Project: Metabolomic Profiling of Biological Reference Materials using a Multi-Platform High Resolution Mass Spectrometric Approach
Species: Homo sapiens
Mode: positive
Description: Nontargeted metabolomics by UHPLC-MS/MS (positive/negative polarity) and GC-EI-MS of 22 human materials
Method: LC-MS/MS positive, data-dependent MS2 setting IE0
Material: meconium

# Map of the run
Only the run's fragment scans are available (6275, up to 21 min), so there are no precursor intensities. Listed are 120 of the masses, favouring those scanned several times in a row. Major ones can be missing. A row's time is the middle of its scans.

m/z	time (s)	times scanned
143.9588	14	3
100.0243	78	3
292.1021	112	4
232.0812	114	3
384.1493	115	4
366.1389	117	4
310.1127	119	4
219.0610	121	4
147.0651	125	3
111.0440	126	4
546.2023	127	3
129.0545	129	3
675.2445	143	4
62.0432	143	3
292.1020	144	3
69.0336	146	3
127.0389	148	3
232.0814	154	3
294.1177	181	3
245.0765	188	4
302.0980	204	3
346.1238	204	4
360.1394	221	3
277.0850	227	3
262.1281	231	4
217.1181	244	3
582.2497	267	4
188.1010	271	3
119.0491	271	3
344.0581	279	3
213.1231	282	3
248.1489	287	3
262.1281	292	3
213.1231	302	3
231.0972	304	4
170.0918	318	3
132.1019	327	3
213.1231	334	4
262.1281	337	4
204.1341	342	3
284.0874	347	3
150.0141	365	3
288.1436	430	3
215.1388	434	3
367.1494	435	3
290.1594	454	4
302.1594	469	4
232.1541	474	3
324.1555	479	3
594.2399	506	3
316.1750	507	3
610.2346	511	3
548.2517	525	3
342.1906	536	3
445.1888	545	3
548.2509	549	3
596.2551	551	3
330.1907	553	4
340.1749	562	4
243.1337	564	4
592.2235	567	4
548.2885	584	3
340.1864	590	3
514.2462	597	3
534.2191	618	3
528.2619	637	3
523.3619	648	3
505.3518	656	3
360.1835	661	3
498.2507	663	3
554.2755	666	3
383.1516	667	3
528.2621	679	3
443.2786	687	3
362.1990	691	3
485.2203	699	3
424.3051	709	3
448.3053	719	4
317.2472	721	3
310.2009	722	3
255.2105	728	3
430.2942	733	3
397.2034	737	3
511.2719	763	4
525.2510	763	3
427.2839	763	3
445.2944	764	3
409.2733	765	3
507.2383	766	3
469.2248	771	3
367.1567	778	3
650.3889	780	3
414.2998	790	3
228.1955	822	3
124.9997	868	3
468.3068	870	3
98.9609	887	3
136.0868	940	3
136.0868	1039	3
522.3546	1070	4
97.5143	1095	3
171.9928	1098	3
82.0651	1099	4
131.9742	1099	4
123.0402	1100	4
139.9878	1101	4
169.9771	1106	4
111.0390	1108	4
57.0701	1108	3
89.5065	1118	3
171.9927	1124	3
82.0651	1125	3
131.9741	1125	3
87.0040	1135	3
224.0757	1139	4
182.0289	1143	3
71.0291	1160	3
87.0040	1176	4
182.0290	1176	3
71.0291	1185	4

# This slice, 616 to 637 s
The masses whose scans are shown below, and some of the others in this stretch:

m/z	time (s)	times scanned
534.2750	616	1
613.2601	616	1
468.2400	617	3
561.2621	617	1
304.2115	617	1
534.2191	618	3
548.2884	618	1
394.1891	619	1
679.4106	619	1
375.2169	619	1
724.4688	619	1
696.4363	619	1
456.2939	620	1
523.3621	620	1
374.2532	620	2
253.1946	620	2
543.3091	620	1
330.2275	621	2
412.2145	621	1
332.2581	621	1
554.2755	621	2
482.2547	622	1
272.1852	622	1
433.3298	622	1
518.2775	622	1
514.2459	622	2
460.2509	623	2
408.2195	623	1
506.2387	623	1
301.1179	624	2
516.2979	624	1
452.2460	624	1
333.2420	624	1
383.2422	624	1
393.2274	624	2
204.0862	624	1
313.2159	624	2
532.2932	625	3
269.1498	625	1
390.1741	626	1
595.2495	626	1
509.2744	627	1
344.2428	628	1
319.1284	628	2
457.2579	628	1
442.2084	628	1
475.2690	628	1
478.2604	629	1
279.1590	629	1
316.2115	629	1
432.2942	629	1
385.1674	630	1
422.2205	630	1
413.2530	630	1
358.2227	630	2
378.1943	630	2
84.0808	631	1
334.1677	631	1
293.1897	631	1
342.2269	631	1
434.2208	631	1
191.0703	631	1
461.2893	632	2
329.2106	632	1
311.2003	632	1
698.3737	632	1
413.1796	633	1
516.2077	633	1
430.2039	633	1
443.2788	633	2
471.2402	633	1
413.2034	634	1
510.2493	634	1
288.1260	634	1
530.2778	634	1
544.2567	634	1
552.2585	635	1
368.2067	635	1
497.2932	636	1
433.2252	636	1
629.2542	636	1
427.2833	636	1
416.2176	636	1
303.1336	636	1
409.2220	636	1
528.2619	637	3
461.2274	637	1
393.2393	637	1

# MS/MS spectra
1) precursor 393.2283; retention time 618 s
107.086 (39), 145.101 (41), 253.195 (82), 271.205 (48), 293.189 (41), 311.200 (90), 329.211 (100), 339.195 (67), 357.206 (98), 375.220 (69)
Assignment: Tentative composition C22H33O6+. A better scan would help confirm this.
Fragment ions: 357.206 C22H29O4+ loss of 2 H2O; 339.195 C22H27O3+ loss of 3 H2O; 329.211 C21H29O3+ loss of CH2O2 + H2O; 311.200 C21H27O2+; 293.189 C21H25O+; 271.205 C19H27O+ loss of C3H6O5; 253.195 C19H25+ loss of C3H8O6; 145.101 C11H13+; 107.086 C8H11+

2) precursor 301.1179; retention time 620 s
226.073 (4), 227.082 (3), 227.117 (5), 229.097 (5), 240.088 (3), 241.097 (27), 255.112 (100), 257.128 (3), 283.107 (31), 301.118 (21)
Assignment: The ion is C16H17N2O4+.
Fragment ions: 301.118 C16H17N2O4+ precursor; 283.107 C16H15N2O3+ loss of H2O; 255.112 C15H15N2O2+ loss of CH2O2; 241.097 C14H13N2O2+ loss of C2H4O2; 229.097 C13H13N2O2+ loss of C3H4O2; 227.117 C14H15N2O+ loss of C2H2O3

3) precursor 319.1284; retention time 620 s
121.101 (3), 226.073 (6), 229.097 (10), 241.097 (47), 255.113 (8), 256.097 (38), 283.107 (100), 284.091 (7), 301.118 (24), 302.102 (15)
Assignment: C16H19N2O5+; most likely C16H18N2O5 as [M+H]+. No structure assigned.
Fragment ions: 302.102 C16H16NO5+ loss of NH3; 301.118 C16H17N2O4+ loss of H2O; 284.091 C16H14NO4+ loss of H2O + NH3; 283.107 C16H15N2O3+ loss of 2 H2O; 256.097 C15H14NO3+ loss of CH5NO2; 255.113 C15H15N2O2+ loss of CH2O2 + H2O; 241.097 C14H13N2O2+ loss of C2H6O3; 229.097 C13H13N2O2+ loss of C3H6O3
Ranked candidates for C16H18N2O5 [M+H]+: C=CC1=C(C)C(=O)NC1(O)C=C1NC(=O)C(CCC(=O)O)=C1C 19%; C=CC1=C(C)C(=O)NC1=CC1(O)NC(=O)C(CCC(=O)O)=C1C 8%; C=CC1=C(C)C(O)(C=C2NC(=O)C(CCC(=O)O)=C2C)NC1=O 6%; not listed 67%

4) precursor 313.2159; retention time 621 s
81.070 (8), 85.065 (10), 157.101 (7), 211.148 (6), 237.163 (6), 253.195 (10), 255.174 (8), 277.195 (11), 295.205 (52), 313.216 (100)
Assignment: The ion is C21H29O2+.
Fragment ions: 313.216 C21H29O2+ precursor; 295.205 C21H27O+ loss of H2O; 277.195 C21H25+ loss of 2 H2O; 255.174 C18H23O+ loss of C3H6O; 253.195 C19H25+ loss of C2H4O2; 237.163 C18H21+ loss of C3H8O2; 211.148 C16H19+ loss of C5H10O2; 157.101 C12H13+ loss of C9H16O2; 85.065 C5H9O+; 81.070 C6H9+

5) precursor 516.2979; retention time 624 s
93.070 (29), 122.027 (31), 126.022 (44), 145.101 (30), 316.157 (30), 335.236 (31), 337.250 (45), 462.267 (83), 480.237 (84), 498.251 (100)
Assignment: The ion is C26H46NO7S+. Class: Steroids and steroid derivatives.
Fragment ions: 462.267 C26H40NO4S+ loss of 3 H2O; 335.236 C24H31O+; 316.157 C15H26NO4S+; 145.101 C11H13+; 126.022 C2H8NO3S+; 122.027 C3H8NO2S+; 93.070 C7H9+

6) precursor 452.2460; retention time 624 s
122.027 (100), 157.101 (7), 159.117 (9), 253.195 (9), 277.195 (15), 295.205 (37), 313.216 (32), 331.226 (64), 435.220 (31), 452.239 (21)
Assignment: Tentative composition C24H38NO5S+.
Fragment ions: 435.220 C24H35O5S+ loss of NH3; 331.226 C21H31O3+ loss of C3H7NO2S; 313.216 C21H29O2+ loss of C3H9NO3S; 295.205 C21H27O+; 277.195 C21H25+; 253.195 C19H25+ loss of C5H13NO5S; 159.117 C12H15+; 157.101 C12H13+; 122.027 C3H8NO2S+

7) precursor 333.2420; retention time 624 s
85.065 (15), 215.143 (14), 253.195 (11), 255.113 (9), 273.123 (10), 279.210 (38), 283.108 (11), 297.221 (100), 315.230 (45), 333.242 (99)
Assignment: [M+H]+ of C21H32O3; a weak lead is Alfaxalone, CC(=O)C1CCC2C3CCC4CC(O)CCC4(C)C3C(=O)CC12C or something close to it. Class: Steroids and steroid derivatives.
Fragment ions: 333.242 C21H33O3+ precursor; 297.221 C21H29O+ loss of 2 H2O; 279.210 C21H27+ loss of 3 H2O; 253.195 C19H25+; 215.143 C15H19O+ loss of C6H14O2; 85.065 C5H9O+
Ranked candidates for C21H32O3 [M+H]+: Alfaxalone, CC(=O)C1CCC2C3CCC4CC(O)CCC4(C)C3C(=O)CC12C 23%; CC(=O)C1CCC2C3CCC4CC(O)CCC4(C)C3C3OC3C12C 7%; CC(=O)C1CCC2C3CCC4CC(O)CCC4(C)C34OC4CC12C 5%; CC1OC2C(=O)C3C(CCC4CC(O)CCC43C)C3CCC1C23C 5%; CC(=O)C1CCC2C3CCC4CCC(O)CC4(C)C3C(=O)CC12C 5%; not listed 55%

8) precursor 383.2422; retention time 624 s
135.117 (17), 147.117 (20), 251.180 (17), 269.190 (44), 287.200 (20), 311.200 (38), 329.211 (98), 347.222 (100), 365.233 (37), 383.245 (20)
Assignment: The ion is C21H35O6+. Class: Steroids and steroid derivatives.
Fragment ions: 383.245 C21H35O6+ precursor; 365.233 C21H33O5+ loss of H2O; 347.222 C21H31O4+ loss of 2 H2O; 329.211 C21H29O3+ loss of 3 H2O; 311.200 C21H27O2+; 287.200 C19H27O2+; 269.190 C19H25O+; 251.180 C19H23+; 147.117 C11H15+; 135.117 C10H15+

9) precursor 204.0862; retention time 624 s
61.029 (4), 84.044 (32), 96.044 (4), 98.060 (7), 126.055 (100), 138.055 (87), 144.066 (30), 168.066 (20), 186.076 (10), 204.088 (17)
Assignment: The ion is C8H14NO5+. Class: Organooxygen compounds.
Fragment ions: 204.088 C8H14NO5+ precursor; 186.076 C8H12NO4+ loss of H2O; 168.066 C8H10NO3+ loss of 2 H2O; 144.066 C6H10NO3+ loss of C2H4O2; 138.055 C7H8NO2+; 126.055 C6H8NO2+ loss of C2H6O3; 98.060 C5H8NO+ loss of C3H6O4; 84.044 C4H6NO+ loss of C4H8O4

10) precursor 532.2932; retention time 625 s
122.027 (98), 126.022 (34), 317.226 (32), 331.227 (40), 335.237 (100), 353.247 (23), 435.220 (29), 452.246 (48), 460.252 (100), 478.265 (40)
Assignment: C26H46NO8S+; most likely C26H45NO8S as [M+H]+. No structure assigned. Class: Steroids and steroid derivatives.
Fragment ions: 460.252 C26H38NO4S+; 452.246 C24H38NO5S+; 435.220 C24H35O5S+; 353.247 C24H33O2+; 335.237 C24H31O+; 331.227 C21H31O3+; 317.226 C24H29+; 126.022 C2H8NO3S+; 122.027 C3H8NO2S+
Ranked candidates for C26H45NO8S [M+H]+: CC(CCC(=O)NCCS(=O)(=O)O)C1CCC2C3C(O)CC4C(O)C(O)CCC4(C)C3CC(O)C12C 10%; CC(CCC(=O)NCCS(=O)(=O)O)C1CCC2(O)C3C(O)CC4CC(O)CC(O)C4(C)C3CCC12C 7%; CC(CCC(=O)NCCS(=O)(=O)O)C1CCC2C3C(O)CC4CC(O)CC(O)C4(C)C3CC(O)C12C (in silico) 5%; not listed 78%

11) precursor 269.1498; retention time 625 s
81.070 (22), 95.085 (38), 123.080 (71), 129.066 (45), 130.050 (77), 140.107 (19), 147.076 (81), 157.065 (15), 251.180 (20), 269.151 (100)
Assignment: Level 3: related to the [M+H]+ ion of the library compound, CCCCC=CC(=O)NC(CCC(N)=O)C(=O)O, with +C (+12.0000 Da). 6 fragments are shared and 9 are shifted. Likely C13H20N2O4, observed as [M+H]+. The scaffold is a hypothesis.
Fragment ions: 269.151 C13H21N2O4+ precursor; 147.076 C5H11N2O3+ loss of C8H10O; 140.107 C8H14NO+ loss of C5H7NO3; 130.050 C5H8NO3+ loss of C8H13NO; 129.066 C5H9N2O2+ loss of C8H12O2; 123.080 C8H11O+ loss of C5H10N2O3; 95.085 C7H11+ loss of C6H10N2O4; 81.070 C6H9+ loss of C7H12N2O4

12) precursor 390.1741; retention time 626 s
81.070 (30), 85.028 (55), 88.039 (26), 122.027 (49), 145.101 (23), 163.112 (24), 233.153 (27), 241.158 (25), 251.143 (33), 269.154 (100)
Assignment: Small ions: 163.112 C11H15O+, 145.101 C11H13+, 88.039 C3H6NO2+, 85.028 C4H5O2+, 81.070 C6H9+. Tentative formulas, best first: C21H28NO4S+, score 0.18. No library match.

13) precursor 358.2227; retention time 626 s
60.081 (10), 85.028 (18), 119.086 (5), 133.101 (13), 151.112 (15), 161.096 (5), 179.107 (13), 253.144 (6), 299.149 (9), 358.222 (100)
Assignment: Lipid: CAR 11:2;O2 (C18H31NO6, [M+H]+).
Fragment ions: 358.222 C18H32NO6+ precursor; 299.149 C15H23O6+ loss of C3H9N; 253.144 C14H21O4+ loss of C4H11NO2; 179.107 C11H15O2+ loss of C7H17NO4; 161.096 C11H13O+; 151.112 C10H15O+; 133.101 C10H13+; 119.086 C9H11+; 85.028 C4H5O2+; 60.081 C3H10N+

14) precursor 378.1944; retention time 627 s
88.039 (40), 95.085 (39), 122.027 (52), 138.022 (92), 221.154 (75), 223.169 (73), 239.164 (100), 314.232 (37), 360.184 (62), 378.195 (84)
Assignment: C17H32NO6S+; most likely C17H31NO6S as [M+H]+. No structure assigned.
Fragment ions: 378.195 C17H32NO6S+ precursor; 360.184 C17H30NO5S+ loss of H2O; 314.232 C17H32NO4+ loss of O2S; 239.164 C14H23O3+ loss of C3H9NO3S; 223.169 C14H23O2+ loss of C3H9NO4S; 221.154 C14H21O2+; 138.022 C3H8NO3S+; 122.027 C3H8NO2S+; 95.085 C7H11+; 88.039 C3H6NO2+

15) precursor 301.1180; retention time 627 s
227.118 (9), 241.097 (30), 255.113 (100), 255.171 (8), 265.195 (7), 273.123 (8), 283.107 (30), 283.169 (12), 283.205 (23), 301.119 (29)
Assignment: Elutes with scan 3, and the two masses fit one molecule, C16H18N2O5, as [M+H]+ there and [M+H-H2O]+ here. The ion is then C16H17N2O4+.
Fragment ions: 301.119 C16H17N2O4+ precursor; 283.107 C16H15N2O3+ loss of H2O; 273.123 C15H17N2O3+ loss of CO; 255.113 C15H15N2O2+ loss of CH2O2; 241.097 C14H13N2O2+ loss of C2H4O2; 227.118 C14H15N2O+ loss of C2H2O3

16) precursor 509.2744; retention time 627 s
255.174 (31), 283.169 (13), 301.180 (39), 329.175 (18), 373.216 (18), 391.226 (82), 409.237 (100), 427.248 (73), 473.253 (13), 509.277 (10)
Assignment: Tentative composition C27H41O9+.
Fragment ions: 509.277 C27H41O9+ precursor; 473.253 C27H37O7+ loss of 2 H2O; 427.248 C26H35O5+; 409.237 C26H33O4+; 391.226 C26H31O3+; 373.216 C26H29O2+; 329.175 C20H25O4+ loss of C7H16O5; 301.180 C19H25O3+; 283.169 C19H23O2+; 255.174 C18H23O+

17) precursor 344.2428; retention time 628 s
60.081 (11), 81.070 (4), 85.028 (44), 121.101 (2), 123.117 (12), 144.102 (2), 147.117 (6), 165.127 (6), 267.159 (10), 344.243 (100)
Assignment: Level 3: CAR 11:1;O | C18H33NO5 | [M+H]+. The places of the oxygens and of any double bond are not determined.
Fragment ions: 344.243 C18H34NO5+ precursor; 267.159 C15H23O4+; 165.127 C11H17O+ loss of C7H17NO4; 147.117 C11H15+; 144.102 C7H14NO2+; 123.117 C9H15+; 121.101 C9H13+; 85.028 C4H5O2+; 81.070 C6H9+; 60.081 C3H10N+

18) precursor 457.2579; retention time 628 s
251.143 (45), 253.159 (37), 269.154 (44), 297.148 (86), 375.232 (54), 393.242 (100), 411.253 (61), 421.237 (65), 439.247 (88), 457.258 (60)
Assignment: The ion is C27H37O6+.
Fragment ions: 457.258 C27H37O6+ precursor; 439.247 C27H35O5+ loss of H2O; 421.237 C27H33O4+ loss of 2 H2O; 411.253 C26H35O4+ loss of CH2O2; 393.242 C26H33O3+ loss of CH2O2 + H2O; 375.232 C26H31O2+; 297.148 C19H21O3+ loss of C8H16O3; 269.154 C18H21O2+ loss of C9H16O4; 253.159 C18H21O+; 251.143 C18H19O+

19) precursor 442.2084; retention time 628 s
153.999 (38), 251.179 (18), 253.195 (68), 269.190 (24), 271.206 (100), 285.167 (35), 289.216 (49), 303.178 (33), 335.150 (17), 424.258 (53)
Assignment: No formula scored well. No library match.

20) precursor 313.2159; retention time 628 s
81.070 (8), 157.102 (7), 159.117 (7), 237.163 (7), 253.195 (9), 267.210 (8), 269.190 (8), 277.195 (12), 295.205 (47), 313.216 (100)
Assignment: The ion is C21H29O2+.
Fragment ions: 313.216 C21H29O2+ precursor; 295.205 C21H27O+ loss of H2O; 277.195 C21H25+ loss of 2 H2O; 269.190 C19H25O+ loss of C2H4O; 267.210 C20H27+ loss of CH2O2; 253.195 C19H25+ loss of C2H4O2; 237.163 C18H21+ loss of C3H8O2; 159.117 C12H15+ loss of C9H14O2; 157.102 C12H13+ loss of C9H16O2; 81.070 C6H9+

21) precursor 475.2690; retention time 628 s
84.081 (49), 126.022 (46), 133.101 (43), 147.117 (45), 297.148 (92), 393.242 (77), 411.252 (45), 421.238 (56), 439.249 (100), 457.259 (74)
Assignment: Precursor loses H2O to 457.259, 2 H2O to 439.249, 3 H2O to 421.238, CH2O2 + H2O to 411.252. Small ions: 147.117 C11H15+, 133.101 C10H13+, 84.081 C5H10N+. Tentative formulas, best first: C28H35N4O3+, score 0.25. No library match.

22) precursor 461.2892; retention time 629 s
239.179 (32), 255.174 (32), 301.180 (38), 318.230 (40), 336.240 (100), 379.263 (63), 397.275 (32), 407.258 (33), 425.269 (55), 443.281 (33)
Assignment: The ion is C27H41O6+.
Fragment ions: 443.281 C27H39O5+ loss of H2O; 425.269 C27H37O4+ loss of 2 H2O; 407.258 C27H35O3+ loss of 3 H2O; 379.263 C26H35O2+; 301.180 C19H25O3+ loss of C8H16O3; 255.174 C18H23O+; 239.179 C18H23+

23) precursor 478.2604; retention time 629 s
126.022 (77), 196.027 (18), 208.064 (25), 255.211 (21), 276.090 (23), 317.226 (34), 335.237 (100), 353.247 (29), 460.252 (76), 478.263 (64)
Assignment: The ion is C26H40NO5S+. Class: Steroids and steroid derivatives.
Fragment ions: 478.263 C26H40NO5S+ precursor; 460.252 C26H38NO4S+ loss of H2O; 353.247 C24H33O2+ loss of C2H7NO3S; 335.237 C24H31O+; 317.226 C24H29+; 276.090 C11H18NO5S+; 255.211 C19H27+; 208.064 C7H14NO4S+; 196.027 C5H10NO5S+; 126.022 C2H8NO3S+

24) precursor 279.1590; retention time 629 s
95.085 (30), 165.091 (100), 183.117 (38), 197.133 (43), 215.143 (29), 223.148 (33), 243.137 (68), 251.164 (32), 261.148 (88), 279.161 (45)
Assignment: The ion is C16H23O4+.
Fragment ions: 279.161 C16H23O4+ precursor; 261.148 C16H21O3+ loss of H2O; 251.164 C15H23O3+ loss of CO; 243.137 C16H19O2+ loss of 2 H2O; 215.143 C15H19O+ loss of CH2O2 + H2O; 197.133 C15H17+; 183.117 C14H15+; 165.091 C10H13O2+ loss of C6H10O2; 95.085 C7H11+ loss of C9H12O4

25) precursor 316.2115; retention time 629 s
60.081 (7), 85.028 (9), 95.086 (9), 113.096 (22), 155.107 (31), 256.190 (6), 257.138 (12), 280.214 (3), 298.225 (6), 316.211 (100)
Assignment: Probably CAR 9:1;O, C16H29NO5, as [M+H]+.
Fragment ions: 316.211 C16H30NO5+ precursor; 257.138 C13H21O5+ loss of C3H9N; 256.190 C14H26NO3+ loss of C2H4O2; 155.107 C9H15O2+ loss of C7H15NO3; 113.096 C7H13O+; 95.086 C7H11+; 85.028 C4H5O2+; 60.081 C3H10N+

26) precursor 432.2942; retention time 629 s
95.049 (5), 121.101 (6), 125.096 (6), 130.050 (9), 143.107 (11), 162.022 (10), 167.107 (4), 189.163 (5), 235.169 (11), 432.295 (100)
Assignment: Small ions: 143.107 C8H15O2+, 130.050 C5H8NO3+, 125.096 C8H13O+, 121.101 C9H13+, 95.049 C6H7O+. No formula scored well. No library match.

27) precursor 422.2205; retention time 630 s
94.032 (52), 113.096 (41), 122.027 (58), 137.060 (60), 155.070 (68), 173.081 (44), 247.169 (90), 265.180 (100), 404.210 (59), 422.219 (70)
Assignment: Precursor loses H2O to 404.210. Tentative formulas, best first: C19H36NO7S+, score 0.89. Top candidate: [M+H]+ of C19H35NO7S. If C19H36NO7S+: peaks explained: 404.210 C19H34NO6S+, 265.180 C16H25O3+, 247.169 C16H23O2+, 173.081 C8H13O4+, 155.070 C8H11O3+, 137.060 C8H9O2+, 122.027 C3H8NO2S+, 113.096 C7H13O+, 94.032 C2H8NOS+. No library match.

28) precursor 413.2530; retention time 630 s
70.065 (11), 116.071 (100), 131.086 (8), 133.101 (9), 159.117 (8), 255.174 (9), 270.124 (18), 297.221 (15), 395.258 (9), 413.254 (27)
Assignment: Small ions: 159.117 C12H15+, 133.101 C10H13+, 131.086 C10H11+, 116.071 C5H10NO2+, 70.065 C4H8N+. No formula scored well. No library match.

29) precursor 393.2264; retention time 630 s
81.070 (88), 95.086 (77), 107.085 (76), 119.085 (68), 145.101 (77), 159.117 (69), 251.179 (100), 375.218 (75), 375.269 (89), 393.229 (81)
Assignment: C22H33O6+; most likely C22H32O6 as [M+H]+. No structure assigned.
Fragment ions: 393.229 C22H33O6+ precursor; 375.218 C22H31O5+ loss of H2O; 251.179 C19H23+; 159.117 C12H15+; 145.101 C11H13+; 119.085 C9H11+; 107.085 C8H11+; 95.086 C7H11+; 81.070 C6H9+

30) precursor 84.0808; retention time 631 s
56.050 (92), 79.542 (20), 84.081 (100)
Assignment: C5H10N+; most likely C5H9N as [M+H]+. No structure assigned. A better scan would help confirm this.
Fragment ions: 84.081 C5H10N+ precursor; 56.050 C3H6N+ loss of C2H4
Ranked candidates for C5H9N [M+H]+: Pentanenitrile, CCCCC#N 31%; 2-Methylbutyronitrile, CCC(C)C#N 5%; 1-methyl-1-azaspiro[2.2]pentane, CN1CC12CC2 3%; not listed 61%

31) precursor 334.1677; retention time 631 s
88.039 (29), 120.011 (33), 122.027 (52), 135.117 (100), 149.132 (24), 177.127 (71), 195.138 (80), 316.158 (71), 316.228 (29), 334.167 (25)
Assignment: Tentative composition C15H28NO5S+.
Fragment ions: 334.167 C15H28NO5S+ precursor; 316.158 C15H26NO4S+ loss of H2O; 195.138 C12H19O2+ loss of C3H9NO3S; 177.127 C12H17O+; 149.132 C11H17+ loss of C4H11NO5S; 135.117 C10H15+ loss of C5H13NO5S; 122.027 C3H8NO2S+; 120.011 C3H6NO2S+; 88.039 C3H6NO2+

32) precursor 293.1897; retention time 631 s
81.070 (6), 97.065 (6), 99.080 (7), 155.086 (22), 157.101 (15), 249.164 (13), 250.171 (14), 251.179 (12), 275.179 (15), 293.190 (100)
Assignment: The ion is C21H25O+.
Fragment ions: 293.190 C21H25O+ precursor; 275.179 C21H23+ loss of H2O; 251.179 C19H23+ loss of C2H2O; 250.171 C19H22+•; 249.164 C19H21+ loss of C2H4O; 157.101 C12H13+ loss of C9H12O; 155.086 C12H11+ loss of C9H14O; 99.080 C6H11O+ loss of C15H14; 97.065 C6H9O+ loss of C15H16; 81.070 C6H9+

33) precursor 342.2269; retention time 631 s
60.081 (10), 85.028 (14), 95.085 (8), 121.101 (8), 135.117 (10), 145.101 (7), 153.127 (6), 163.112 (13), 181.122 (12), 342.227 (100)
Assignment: Lipid: CAR 11:2;O (C18H31NO5, [M+H]+). Only the carbons, unsaturation and extra oxygens of the chain are known.
Fragment ions: 342.227 C18H32NO5+ precursor; 181.122 C11H17O2+ loss of C7H15NO3; 163.112 C11H15O+ loss of C7H17NO4; 153.127 C10H17O+ loss of C8H15NO4; 145.101 C11H13+; 135.117 C10H15+; 121.101 C9H13+; 95.085 C7H11+; 85.028 C4H5O2+; 60.081 C3H10N+

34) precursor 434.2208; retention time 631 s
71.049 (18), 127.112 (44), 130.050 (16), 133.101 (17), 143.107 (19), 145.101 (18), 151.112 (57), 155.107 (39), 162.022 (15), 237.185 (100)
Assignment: Small ions: 155.107 C9H15O2+, 151.112 C10H15O+, 145.101 C11H13+, 143.107 C8H15O2+, 133.101 C10H13+, 130.050 C5H8NO3+, 127.112 C8H15O+, 71.049 C4H7O+. No formula scored well. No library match.

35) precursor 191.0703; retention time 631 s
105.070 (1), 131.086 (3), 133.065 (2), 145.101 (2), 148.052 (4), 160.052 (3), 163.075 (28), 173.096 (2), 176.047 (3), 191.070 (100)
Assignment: The ion is C11H11O3+. Class: Cinnamic acids and derivatives.
Fragment ions: 191.070 C11H11O3+ precursor; 176.047 C10H8O3+•; 163.075 C10H11O2+ loss of CO; 160.052 C10H8O2+•; 148.052 C9H8O2+•; 133.065 C9H9O+ loss of C2H2O2; 105.070 C8H9+ loss of C3H2O3

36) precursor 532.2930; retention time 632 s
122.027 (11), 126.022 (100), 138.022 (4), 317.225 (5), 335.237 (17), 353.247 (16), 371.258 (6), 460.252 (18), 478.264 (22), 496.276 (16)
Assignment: C26H46NO8S+; most likely C26H45NO8S as [M+H]+. No structure assigned. Class: Steroids and steroid derivatives.
Fragment ions: 478.264 C26H40NO5S+ loss of 3 H2O; 460.252 C26H38NO4S+; 371.258 C24H35O3+; 353.247 C24H33O2+; 335.237 C24H31O+; 317.225 C24H29+; 138.022 C3H8NO3S+; 126.022 C2H8NO3S+; 122.027 C3H8NO2S+
Ranked candidates for C26H45NO8S [M+H]+: CC(CCC(=O)NCCS(=O)(=O)O)C1CCC2C3C(O)CC4C(O)C(O)CCC4(C)C3CC(O)C12C 9%; CC(CCC(=O)NCCS(=O)(=O)O)C1CCC2(O)C3C(O)CC4CC(O)CC(O)C4(C)C3CCC12C 5%; CC(CC(O)C(=O)NCCS(=O)(=O)O)C1CC(O)C2C3C(O)CC4CC(O)CCC4(C)C3CCC12C 5%; CC(CCC(=O)NCCS(=O)(=O)O)C1CCC2C3C(O)C(O)C4CC(O)CCC4(C)C3CC(O)C12C (in silico) 3%; not listed 78%

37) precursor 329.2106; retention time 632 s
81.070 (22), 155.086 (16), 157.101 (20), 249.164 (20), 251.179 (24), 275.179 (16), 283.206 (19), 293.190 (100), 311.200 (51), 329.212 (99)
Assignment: The ion is C21H29O3+.
Fragment ions: 329.212 C21H29O3+ precursor; 311.200 C21H27O2+ loss of H2O; 293.190 C21H25O+ loss of 2 H2O; 283.206 C20H27O+ loss of CH2O2; 275.179 C21H23+ loss of 3 H2O; 251.179 C19H23+ loss of C2H6O3; 249.164 C19H21+; 157.101 C12H13+ loss of C9H16O3; 155.086 C12H11+ loss of C9H18O3; 81.070 C6H9+

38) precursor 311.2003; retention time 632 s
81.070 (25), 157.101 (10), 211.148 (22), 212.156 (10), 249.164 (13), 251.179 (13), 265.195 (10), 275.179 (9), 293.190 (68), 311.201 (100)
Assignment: The ion is C21H27O2+. Class: Steroids and steroid derivatives.
Fragment ions: 311.201 C21H27O2+ precursor; 293.190 C21H25O+ loss of H2O; 275.179 C21H23+ loss of 2 H2O; 265.195 C20H25+ loss of CH2O2; 251.179 C19H23+ loss of C2H4O2; 249.164 C19H21+ loss of C2H6O2; 212.156 C16H20+•; 211.148 C16H19+ loss of C5H8O2; 157.101 C12H13+ loss of C9H14O2; 81.070 C6H9+

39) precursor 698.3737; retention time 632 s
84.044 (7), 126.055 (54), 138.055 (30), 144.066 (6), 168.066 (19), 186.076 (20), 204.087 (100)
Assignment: Tentative composition C35H56NO13+.
Fragment ions: 204.087 C8H14NO5+; 186.076 C8H12NO4+; 168.066 C8H10NO3+; 144.066 C6H10NO3+; 138.055 C7H8NO2+; 126.055 C6H8NO2+; 84.044 C4H6NO+

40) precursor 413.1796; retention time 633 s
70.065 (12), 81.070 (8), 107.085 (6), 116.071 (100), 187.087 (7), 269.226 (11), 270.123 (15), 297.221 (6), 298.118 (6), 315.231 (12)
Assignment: Small ions: 116.071 C5H10NO2+, 107.085 C8H11+, 81.070 C6H9+, 70.065 C4H8N+. No formula scored well. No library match.

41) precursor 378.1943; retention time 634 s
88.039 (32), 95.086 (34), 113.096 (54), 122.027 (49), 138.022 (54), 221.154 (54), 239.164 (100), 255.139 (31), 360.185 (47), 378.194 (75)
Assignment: C17H32NO6S+; most likely C17H31NO6S as [M+H]+. No structure assigned.
Fragment ions: 378.194 C17H32NO6S+ precursor; 360.185 C17H30NO5S+ loss of H2O; 239.164 C14H23O3+ loss of C3H9NO3S; 221.154 C14H21O2+; 138.022 C3H8NO3S+; 122.027 C3H8NO2S+; 113.096 C7H13O+; 95.086 C7H11+; 88.039 C3H6NO2+

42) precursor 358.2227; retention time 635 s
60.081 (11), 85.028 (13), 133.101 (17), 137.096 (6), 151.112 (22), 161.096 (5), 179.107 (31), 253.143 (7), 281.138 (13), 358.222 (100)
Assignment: Level 3: CAR 11:2;O2 | C18H31NO6 | [M+H]+.
Fragment ions: 358.222 C18H32NO6+ precursor; 281.138 C15H21O5+; 253.143 C14H21O4+ loss of C4H11NO2; 179.107 C11H15O2+ loss of C7H17NO4; 161.096 C11H13O+; 151.112 C10H15O+; 137.096 C9H13O+; 133.101 C10H13+; 85.028 C4H5O2+; 60.081 C3H10N+

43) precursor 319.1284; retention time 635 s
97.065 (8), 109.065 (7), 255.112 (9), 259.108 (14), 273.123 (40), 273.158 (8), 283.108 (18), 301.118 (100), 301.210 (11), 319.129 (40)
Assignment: The ion is C16H19N2O5+. A better scan would help confirm this.
Fragment ions: 319.129 C16H19N2O5+ precursor; 301.118 C16H17N2O4+ loss of H2O; 283.108 C16H15N2O3+ loss of 2 H2O; 273.123 C15H17N2O3+ loss of CH2O2; 259.108 C14H15N2O3+ loss of C2H4O2; 255.112 C15H15N2O2+ loss of CH2O2 + H2O; 109.065 C7H9O+; 97.065 C6H9O+

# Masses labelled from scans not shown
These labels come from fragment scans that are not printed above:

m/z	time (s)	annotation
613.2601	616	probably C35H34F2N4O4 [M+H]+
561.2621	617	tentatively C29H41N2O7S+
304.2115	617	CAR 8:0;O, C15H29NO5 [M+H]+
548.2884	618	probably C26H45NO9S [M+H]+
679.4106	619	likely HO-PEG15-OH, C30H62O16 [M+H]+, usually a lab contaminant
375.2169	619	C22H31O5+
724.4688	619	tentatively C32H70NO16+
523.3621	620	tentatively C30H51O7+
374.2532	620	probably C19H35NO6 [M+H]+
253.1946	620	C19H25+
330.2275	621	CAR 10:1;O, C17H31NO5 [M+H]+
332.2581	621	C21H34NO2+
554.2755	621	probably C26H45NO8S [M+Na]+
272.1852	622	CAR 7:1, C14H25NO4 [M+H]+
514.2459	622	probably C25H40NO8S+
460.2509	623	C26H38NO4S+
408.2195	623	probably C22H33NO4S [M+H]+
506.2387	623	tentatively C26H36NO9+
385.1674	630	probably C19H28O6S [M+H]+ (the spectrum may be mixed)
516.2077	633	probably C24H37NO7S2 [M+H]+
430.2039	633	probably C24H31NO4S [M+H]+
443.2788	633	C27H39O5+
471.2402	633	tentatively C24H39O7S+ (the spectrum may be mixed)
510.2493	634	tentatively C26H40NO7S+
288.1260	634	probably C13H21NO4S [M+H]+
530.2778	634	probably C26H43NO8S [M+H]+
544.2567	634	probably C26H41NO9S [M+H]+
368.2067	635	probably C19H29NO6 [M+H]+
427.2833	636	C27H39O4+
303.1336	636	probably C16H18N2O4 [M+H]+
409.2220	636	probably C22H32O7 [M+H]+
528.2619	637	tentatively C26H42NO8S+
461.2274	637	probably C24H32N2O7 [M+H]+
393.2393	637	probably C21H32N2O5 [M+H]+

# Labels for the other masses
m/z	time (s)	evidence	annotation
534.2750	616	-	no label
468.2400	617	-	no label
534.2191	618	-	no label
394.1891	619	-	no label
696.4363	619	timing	probably [M+NH4]+ of the molecule that gives 679.4106 (likely HO-PEG15-OH), usually a lab contaminant
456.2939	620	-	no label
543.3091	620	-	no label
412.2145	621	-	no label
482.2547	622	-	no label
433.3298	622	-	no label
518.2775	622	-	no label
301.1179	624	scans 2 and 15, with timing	probably [M+H-H2O]+ of the molecule that gives 319.1284 (C16H18N2O5)
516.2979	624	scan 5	C26H46NO7S+
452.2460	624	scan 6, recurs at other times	tentatively C24H38NO5S+ (perhaps background, or a peak's tail)
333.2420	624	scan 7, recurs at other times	tentatively Alfaxalone or an isomer, C21H32O3 [M+H]+ (perhaps background, or a peak's tail)
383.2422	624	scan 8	C21H35O6+
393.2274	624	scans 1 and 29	probably C22H32O6 [M+H]+
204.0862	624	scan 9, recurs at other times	C8H14NO5+ (perhaps background, or a peak's tail)
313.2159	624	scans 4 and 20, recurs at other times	C21H29O2+ (perhaps background, or a peak's tail)
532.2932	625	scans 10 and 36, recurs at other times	probably C26H45NO8S [M+H]+ (perhaps background, or a peak's tail)
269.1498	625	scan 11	probably C13H20N2O4 [M+H]+
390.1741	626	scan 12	no label
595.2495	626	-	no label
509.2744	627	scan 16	tentatively C27H41O9+
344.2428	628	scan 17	CAR 11:1;O, C18H33NO5 [M+H]+
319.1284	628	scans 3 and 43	probably C16H18N2O5 [M+H]+
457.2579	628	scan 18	C27H37O6+
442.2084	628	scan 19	no label
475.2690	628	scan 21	no label
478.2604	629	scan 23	C26H40NO5S+
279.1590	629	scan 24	C16H23O4+
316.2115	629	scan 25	likely CAR 9:1;O, C16H29NO5 [M+H]+
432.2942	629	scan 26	no label
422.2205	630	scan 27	no label
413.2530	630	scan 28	no label
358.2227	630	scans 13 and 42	CAR 11:2;O2, C18H31NO6 [M+H]+
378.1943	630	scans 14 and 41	probably C17H31NO6S [M+H]+
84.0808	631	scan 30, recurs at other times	probably C5H9N [M+H]+ (perhaps background, or a peak's tail)
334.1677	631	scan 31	tentatively C15H28NO5S+
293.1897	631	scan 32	C21H25O+
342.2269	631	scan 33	CAR 11:2;O, C18H31NO5 [M+H]+
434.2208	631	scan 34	no label
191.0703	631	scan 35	C11H11O3+
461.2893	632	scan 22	C27H41O6+
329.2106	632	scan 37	C21H29O3+
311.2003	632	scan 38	C21H27O2+
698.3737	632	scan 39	tentatively C35H56NO13+
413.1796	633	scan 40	no label
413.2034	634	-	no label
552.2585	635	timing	probably [M+Na]+ of the molecule that gives 530.2778 (C26H43NO8S)
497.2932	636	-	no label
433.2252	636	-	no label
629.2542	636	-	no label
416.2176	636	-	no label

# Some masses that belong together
- At 619 s, 2 masses probably come from one molecule, likely HO-PEG15-OH (C30H62O16), usually a lab contaminant: 679.4106 [M+H]+ and 696.4363 [M+NH4]+.
- At 628 s, 2 masses probably come from one molecule, C16H18N2O5: 319.1284 [M+H]+ and 301.1179 [M+H-H2O]+.
- At 634 s, 2 masses probably come from one molecule, C26H43NO8S: 530.2778 [M+H]+ and 552.2585 [M+Na]+.